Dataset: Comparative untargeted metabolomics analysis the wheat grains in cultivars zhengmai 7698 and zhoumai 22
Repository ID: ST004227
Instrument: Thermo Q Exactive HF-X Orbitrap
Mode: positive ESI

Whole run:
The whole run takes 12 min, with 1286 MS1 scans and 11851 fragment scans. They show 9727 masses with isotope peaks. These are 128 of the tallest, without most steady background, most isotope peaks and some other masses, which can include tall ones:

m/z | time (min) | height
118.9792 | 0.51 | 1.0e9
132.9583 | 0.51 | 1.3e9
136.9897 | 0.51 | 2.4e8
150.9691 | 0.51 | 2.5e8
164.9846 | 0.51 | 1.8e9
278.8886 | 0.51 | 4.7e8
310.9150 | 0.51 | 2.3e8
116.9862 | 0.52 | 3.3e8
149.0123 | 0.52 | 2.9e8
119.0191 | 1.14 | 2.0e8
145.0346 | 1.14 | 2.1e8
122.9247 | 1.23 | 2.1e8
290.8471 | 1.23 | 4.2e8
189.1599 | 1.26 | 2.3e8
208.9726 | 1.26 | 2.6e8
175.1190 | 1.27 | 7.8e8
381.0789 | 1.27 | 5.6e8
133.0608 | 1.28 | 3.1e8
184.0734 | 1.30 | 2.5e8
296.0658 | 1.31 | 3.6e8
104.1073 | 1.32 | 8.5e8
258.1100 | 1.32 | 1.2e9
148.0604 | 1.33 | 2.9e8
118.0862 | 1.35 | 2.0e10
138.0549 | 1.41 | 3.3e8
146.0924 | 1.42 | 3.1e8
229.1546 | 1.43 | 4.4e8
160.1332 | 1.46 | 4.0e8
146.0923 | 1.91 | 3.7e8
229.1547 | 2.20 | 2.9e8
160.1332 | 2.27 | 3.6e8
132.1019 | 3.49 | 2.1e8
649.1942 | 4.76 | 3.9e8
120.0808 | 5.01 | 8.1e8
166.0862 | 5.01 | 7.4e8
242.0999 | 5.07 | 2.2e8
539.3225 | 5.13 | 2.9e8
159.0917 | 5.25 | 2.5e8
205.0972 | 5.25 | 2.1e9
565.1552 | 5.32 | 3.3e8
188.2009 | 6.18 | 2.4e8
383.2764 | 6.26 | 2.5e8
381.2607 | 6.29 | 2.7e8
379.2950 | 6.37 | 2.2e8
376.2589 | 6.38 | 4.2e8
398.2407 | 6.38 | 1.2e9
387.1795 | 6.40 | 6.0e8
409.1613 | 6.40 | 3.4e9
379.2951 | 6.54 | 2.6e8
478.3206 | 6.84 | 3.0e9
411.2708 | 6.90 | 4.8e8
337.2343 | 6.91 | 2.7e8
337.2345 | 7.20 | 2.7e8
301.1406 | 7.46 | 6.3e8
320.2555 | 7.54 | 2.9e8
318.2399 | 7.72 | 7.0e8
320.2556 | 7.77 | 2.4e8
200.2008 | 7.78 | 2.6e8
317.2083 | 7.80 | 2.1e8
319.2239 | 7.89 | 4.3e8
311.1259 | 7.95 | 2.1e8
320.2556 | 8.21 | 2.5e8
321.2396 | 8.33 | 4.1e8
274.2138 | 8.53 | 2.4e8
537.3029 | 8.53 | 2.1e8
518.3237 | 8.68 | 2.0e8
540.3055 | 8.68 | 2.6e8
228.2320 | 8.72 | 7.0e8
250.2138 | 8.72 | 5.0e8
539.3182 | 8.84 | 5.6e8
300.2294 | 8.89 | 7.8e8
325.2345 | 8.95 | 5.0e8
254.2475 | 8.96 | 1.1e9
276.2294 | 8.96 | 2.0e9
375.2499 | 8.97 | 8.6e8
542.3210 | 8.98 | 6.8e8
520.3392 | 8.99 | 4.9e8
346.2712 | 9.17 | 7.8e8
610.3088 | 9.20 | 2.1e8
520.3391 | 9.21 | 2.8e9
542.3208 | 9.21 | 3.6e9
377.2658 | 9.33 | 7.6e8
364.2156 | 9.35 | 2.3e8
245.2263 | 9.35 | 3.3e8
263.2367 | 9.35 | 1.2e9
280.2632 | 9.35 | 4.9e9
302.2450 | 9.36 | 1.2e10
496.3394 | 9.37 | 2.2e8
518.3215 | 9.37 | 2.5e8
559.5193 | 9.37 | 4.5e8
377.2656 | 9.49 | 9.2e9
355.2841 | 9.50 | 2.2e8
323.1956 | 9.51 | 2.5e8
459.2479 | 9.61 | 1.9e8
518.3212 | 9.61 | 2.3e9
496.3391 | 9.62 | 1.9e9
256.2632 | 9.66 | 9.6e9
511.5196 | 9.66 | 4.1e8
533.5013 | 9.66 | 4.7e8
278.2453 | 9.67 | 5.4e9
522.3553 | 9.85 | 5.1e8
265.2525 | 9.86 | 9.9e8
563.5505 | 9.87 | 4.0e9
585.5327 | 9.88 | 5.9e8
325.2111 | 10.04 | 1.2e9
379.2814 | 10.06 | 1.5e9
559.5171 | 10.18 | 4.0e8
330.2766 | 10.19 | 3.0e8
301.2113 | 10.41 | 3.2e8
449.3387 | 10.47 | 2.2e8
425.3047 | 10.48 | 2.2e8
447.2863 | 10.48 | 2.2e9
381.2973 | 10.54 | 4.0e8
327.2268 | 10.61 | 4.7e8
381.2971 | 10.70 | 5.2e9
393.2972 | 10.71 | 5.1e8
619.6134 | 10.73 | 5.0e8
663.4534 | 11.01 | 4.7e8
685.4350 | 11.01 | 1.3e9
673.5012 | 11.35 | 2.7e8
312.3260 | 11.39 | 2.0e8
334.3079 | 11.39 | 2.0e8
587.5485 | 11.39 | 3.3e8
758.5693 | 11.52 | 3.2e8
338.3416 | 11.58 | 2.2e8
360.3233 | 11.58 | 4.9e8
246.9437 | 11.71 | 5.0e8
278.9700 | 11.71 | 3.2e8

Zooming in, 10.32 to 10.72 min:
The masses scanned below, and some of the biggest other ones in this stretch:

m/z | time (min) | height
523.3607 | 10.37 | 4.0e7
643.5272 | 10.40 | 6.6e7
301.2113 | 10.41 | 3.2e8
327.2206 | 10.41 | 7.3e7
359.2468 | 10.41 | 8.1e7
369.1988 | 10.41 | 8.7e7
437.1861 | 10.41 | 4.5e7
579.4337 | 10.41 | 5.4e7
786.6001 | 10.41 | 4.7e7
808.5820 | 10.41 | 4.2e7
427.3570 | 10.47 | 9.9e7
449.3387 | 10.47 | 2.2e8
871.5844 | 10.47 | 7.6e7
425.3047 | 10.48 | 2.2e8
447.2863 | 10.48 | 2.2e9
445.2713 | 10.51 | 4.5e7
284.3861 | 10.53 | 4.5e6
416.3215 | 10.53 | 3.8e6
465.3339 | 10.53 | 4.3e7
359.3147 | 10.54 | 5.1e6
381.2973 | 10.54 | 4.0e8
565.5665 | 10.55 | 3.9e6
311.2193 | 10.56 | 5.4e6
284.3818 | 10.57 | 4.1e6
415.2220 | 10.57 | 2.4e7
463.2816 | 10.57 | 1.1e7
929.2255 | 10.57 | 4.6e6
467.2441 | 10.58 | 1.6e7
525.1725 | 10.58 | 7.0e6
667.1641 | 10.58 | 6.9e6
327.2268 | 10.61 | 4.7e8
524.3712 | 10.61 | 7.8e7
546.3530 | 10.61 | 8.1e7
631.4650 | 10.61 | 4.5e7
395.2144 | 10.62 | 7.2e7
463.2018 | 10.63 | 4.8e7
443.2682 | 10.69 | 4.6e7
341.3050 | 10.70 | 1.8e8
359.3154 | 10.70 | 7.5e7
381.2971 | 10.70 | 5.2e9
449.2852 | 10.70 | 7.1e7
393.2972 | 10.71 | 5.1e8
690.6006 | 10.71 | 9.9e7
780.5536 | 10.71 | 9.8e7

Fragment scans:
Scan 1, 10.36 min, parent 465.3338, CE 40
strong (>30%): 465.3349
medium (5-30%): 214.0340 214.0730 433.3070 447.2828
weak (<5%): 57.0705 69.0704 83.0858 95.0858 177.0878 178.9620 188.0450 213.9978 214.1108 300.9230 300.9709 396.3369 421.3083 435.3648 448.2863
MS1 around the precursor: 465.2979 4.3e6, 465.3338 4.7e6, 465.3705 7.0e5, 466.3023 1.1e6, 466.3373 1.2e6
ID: The ion is C29H46NaO3+. Another ion of the same compound would help confirm this. The spectrum may be mixed.

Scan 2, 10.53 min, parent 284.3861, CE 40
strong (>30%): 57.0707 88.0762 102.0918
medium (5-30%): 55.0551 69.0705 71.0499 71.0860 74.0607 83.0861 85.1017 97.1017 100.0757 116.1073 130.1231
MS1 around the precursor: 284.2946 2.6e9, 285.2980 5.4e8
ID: Fragments with one fitting formula: 83.0861 C6H11+, 74.0607 C3H8NO+, 71.0860 C5H11+, 71.0499 C4H7O+, 69.0705 C5H9+, 57.0707 C4H9+. The spectrum may be mixed.

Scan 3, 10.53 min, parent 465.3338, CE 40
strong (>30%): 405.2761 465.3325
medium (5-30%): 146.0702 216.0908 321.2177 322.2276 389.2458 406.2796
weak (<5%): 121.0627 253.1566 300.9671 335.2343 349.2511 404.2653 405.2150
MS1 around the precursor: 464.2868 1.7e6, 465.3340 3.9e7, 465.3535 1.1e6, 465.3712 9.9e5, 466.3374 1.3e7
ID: Likely formula C29H46O3 ([M+Na]+, ion C29H46NaO3+). Another ion of the same compound would help confirm this.
Peak assignments:
465.3325 = C29H46NaO3+ (precursor)
405.2761 = C26H38NaO2+ (C3H8O lost)
349.2511 = C23H34NaO+ (C6H12O2 lost)
335.2343 = C22H32NaO+ (C7H14O2 lost)
322.2276 = C21H31NaO+•
253.1566 = C16H22NaO+
121.0627 = C6H10NaO+

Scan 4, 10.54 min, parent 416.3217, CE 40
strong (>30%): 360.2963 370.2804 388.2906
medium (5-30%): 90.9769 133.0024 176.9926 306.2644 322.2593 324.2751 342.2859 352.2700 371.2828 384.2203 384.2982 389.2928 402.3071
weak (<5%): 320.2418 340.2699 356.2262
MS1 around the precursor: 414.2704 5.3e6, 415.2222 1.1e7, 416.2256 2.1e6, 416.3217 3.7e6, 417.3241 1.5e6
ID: Neutral losses: C2H4 to 388.2906, C2H6O to 370.2804.

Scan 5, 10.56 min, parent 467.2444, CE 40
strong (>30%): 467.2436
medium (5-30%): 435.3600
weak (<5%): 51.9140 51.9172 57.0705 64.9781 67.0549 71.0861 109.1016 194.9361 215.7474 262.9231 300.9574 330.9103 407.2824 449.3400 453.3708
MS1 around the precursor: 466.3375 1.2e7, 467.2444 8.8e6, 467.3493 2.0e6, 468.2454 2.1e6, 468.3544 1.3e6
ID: Fragments with one fitting formula: 109.1016 C8H13+, 67.0549 C5H7+, 57.0705 C4H9+.

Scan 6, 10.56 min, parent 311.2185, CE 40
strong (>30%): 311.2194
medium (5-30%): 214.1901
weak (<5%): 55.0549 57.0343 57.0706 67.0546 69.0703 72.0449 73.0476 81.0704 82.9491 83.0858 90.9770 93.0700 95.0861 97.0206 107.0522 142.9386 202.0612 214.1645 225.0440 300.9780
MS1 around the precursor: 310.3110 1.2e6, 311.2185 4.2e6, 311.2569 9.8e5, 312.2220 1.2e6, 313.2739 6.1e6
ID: Best ion formula, uncertain: C16H32NaO4+. A better scan would help confirm this.

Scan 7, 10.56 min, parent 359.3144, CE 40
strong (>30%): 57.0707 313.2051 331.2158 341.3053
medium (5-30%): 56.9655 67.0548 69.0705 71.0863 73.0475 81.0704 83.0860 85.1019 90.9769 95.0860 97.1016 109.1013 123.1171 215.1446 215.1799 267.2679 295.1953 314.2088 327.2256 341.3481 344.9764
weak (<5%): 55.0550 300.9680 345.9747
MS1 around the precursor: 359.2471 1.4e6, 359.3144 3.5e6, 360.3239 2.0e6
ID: The ion is C21H43O4+. Some main peaks are unassigned, so the spectrum may be mixed.

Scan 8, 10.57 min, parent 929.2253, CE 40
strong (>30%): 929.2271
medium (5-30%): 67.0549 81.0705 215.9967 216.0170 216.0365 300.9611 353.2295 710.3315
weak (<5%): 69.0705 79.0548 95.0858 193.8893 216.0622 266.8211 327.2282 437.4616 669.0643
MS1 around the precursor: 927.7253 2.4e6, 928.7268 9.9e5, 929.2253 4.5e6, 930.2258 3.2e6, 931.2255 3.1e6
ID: Fragments with one fitting formula: 95.0858 C7H11+, 81.0705 C6H9+, 79.0548 C6H7+, 69.0705 C5H9+, 67.0549 C5H7+.

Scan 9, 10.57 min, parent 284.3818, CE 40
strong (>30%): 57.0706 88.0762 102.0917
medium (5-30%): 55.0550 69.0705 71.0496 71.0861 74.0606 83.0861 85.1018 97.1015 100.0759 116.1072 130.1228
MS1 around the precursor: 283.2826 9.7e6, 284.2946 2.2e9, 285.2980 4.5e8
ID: Fragments with one fitting formula: 83.0861 C6H11+, 74.0606 C3H8NO+, 71.0861 C5H11+, 71.0496 C4H7O+, 69.0705 C5H9+, 57.0706 C4H9+, 55.0550 C4H7+. The spectrum may be mixed.

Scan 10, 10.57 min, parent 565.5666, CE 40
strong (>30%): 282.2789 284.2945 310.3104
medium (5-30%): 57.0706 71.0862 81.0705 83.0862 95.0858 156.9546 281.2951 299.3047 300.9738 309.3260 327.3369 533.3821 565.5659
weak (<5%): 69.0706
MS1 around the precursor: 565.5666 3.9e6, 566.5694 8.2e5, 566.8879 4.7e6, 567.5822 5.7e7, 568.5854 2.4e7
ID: Tentatively N-[2-(hexadecanoylamino)ethyl]octadecanamide, CCCCCCCCCCCCCCCCCC(=O)NCCNC(=O)CCCCCCCCCCCCCCC or a related isomer (C36H72N2O2, [M+H]+).
Chance of each structure for C36H72N2O2 [M+H]+:
N-[2-(hexadecanoylamino)ethyl]octadecanamide, CCCCCCCCCCCCCCCCCC(=O)NCCNC(=O)CCCCCCCCCCCCCCC: 41%
none of these: 59%
Peak assignments:
565.5659 = C36H73N2O2+ (precursor)
327.3369 = C20H43N2O+
310.3104 = C20H40NO+
309.3260 = C20H41N2+
284.2945 = C18H38NO+
282.2789 = C18H36NO+
281.2951 = C18H37N2+
95.0858 = C7H11+
83.0862 = C6H11+
81.0705 = C6H9+
71.0862 = C5H11+
69.0706 = C5H9+
57.0706 = C4H9+

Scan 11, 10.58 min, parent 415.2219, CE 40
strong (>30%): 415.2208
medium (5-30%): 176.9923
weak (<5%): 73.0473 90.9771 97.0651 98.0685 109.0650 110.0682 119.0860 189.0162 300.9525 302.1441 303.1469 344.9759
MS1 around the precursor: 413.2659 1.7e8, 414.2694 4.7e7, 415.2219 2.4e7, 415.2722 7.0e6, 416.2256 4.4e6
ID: Likely CPA(16:0/0:0), CCCCCCCCCCCCCCCC(=O)OCC1COP(=O)(O)O1 or a close isomer (C19H37O6P, [M+Na]+). A better scan would help confirm this.
Peak assignments:
415.2208 = C19H37NaO6P+ (precursor)
176.9923 = C3H7NaO5P+
119.0860 = C9H11+
109.0650 = C7H9O+
97.0651 = C6H9O+

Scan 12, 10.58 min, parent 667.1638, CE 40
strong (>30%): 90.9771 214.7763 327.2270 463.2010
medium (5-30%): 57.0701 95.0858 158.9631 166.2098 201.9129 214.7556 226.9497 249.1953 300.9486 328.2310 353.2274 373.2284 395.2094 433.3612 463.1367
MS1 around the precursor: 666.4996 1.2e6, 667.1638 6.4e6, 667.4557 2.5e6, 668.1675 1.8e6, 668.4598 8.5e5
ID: Fragments with one fitting formula: 95.0858 C7H11+, 57.0701 C4H9+.

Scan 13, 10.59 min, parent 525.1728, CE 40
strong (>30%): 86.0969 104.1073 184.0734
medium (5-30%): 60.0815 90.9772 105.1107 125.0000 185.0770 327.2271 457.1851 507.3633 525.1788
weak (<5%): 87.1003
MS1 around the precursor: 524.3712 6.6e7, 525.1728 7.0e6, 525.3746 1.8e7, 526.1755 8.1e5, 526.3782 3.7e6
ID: Fragments with one fitting formula: 104.1073 C5H14NO+, 86.0969 C5H12N+, 60.0815 C3H10N+. Often a marker: 104.1073 (choline); isomers are possible. The spectrum may be mixed.

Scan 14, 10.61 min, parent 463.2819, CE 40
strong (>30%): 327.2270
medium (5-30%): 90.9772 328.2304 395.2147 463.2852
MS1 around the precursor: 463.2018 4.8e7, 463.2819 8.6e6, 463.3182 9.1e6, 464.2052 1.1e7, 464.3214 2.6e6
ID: Best ion formula, uncertain: C28H40NaO4+. Another ion of the same compound would help confirm this. The spectrum may be mixed.

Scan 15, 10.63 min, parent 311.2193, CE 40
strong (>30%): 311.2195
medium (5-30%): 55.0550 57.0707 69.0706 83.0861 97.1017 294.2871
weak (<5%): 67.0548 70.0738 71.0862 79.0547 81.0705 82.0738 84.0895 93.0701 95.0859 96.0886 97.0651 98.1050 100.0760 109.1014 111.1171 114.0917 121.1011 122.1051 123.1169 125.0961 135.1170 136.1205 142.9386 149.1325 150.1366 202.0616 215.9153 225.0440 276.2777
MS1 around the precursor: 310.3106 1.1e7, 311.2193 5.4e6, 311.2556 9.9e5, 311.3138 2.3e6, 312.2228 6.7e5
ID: Best ion formula, uncertain: C16H32NaO4+.
Peak assignments:
311.2195 = C16H32NaO4+ (precursor)
149.1325 = C11H17+
135.1170 = C10H15+
125.0961 = C8H13O+
123.1169 = C9H15+
121.1011 = C9H13+
111.1171 = C8H15+
109.1014 = C8H13+
97.1017 = C7H13+
97.0651 = C6H9O+
95.0859 = C7H11+
93.0701 = C7H9+
83.0861 = C6H11+
81.0705 = C6H9+
79.0547 = C6H7+
71.0862 = C5H11+
69.0706 = C5H9+
67.0548 = C5H7+
57.0707 = C4H9+
55.0550 = C4H7+

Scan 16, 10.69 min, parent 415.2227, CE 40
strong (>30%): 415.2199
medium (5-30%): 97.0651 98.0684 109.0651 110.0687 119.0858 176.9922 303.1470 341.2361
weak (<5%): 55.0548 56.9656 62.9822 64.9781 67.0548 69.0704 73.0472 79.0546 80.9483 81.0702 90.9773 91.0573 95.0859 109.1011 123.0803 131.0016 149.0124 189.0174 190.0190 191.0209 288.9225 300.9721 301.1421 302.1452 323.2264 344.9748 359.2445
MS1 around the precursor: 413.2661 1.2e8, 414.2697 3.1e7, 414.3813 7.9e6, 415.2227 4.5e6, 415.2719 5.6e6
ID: Fragments with one fitting formula: 119.0858 C9H11+, 109.1011 C8H13+, 109.0651 C7H9O+, 97.0651 C6H9O+, 95.0859 C7H11+, 81.0702 C6H9+, 79.0546 C6H7+, 69.0704 C5H9+, 67.0548 C5H7+, 55.0548 C4H7+. Candidate ion formulas, none certain: C23H31N2O5+ 0.12. The spectrum may be mixed.

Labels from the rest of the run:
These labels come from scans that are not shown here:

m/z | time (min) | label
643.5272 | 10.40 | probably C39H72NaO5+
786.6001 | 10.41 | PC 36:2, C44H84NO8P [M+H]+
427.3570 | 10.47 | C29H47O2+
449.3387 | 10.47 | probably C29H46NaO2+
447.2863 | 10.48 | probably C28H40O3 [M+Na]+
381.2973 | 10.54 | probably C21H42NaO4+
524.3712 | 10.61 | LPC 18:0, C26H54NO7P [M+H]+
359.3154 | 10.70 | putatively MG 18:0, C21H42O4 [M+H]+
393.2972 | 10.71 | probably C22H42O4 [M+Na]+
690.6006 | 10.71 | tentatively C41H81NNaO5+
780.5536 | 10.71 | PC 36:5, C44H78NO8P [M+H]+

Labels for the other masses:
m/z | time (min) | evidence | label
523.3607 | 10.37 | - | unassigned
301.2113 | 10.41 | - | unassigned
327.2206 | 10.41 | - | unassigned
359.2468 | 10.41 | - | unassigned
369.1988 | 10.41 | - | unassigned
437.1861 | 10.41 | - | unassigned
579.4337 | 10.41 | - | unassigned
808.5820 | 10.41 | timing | probably [M+Na]+ of the molecule that gives 786.6001 (PC 36:2)
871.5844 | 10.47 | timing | probably [2M+Na]+ of the molecule that gives 447.2863 (C28H40O3)
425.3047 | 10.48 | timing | probably [M+H]+ of the molecule that gives 447.2863 (C28H40O3)
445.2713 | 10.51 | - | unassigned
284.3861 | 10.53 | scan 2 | unassigned
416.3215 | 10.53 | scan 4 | unassigned
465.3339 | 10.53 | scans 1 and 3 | probably C29H46O3 [M+Na]+
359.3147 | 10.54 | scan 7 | probably C21H43O4+ (the spectrum may be mixed)
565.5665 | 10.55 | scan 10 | tentatively N-[2-(hexadecanoylamino)ethyl]octadecanamide or an isomer, C36H72N2O2 [M+H]+, usually a lab contaminant
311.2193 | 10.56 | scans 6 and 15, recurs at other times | tentatively C16H32NaO4+ (perhaps background, or a peak's tail)
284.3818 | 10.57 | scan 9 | unassigned
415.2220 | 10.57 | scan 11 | likely CPA(16:0/0:0) or an isomer, C19H37O6P [M+Na]+
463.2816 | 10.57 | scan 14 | tentatively C28H40NaO4+ (the spectrum may be mixed)
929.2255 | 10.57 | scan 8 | unassigned
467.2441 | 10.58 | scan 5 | unassigned
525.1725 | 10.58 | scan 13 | unassigned
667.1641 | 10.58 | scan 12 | unassigned
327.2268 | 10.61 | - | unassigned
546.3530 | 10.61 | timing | probably [M+Na]+ of the molecule that gives 524.3712 (LPC 18:0)
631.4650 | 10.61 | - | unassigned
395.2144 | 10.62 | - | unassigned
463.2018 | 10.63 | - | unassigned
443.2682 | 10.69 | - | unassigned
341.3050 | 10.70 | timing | probably [M+H-H2O]+ of the molecule that gives 359.3154 (putatively MG 18:0)
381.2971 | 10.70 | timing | probably [M+Na]+ of the molecule that gives 359.3154 (putatively MG 18:0)
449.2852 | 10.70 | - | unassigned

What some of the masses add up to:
- At 10.41 min, 2 masses probably come from one molecule, PC 36:2 (C44H84NO8P): 786.6001 [M+H]+ and 808.5820 [M+Na]+.
- At 10.48 min, 3 masses probably come from one molecule, C28H40O3: 447.2863 [M+Na]+, 425.3047 [M+H]+ and 871.5844 [2M+Na]+.
- At 10.61 min, 2 masses probably come from one molecule, LPC 18:0 (C26H54NO7P): 524.3712 [M+H]+ and 546.3530 [M+Na]+.
- At 10.70 min, 3 masses probably come from one molecule, putatively MG 18:0 (C21H42O4): 359.3154 [M+H]+, 381.2971 [M+Na]+ and 341.3050 [M+H-H2O]+.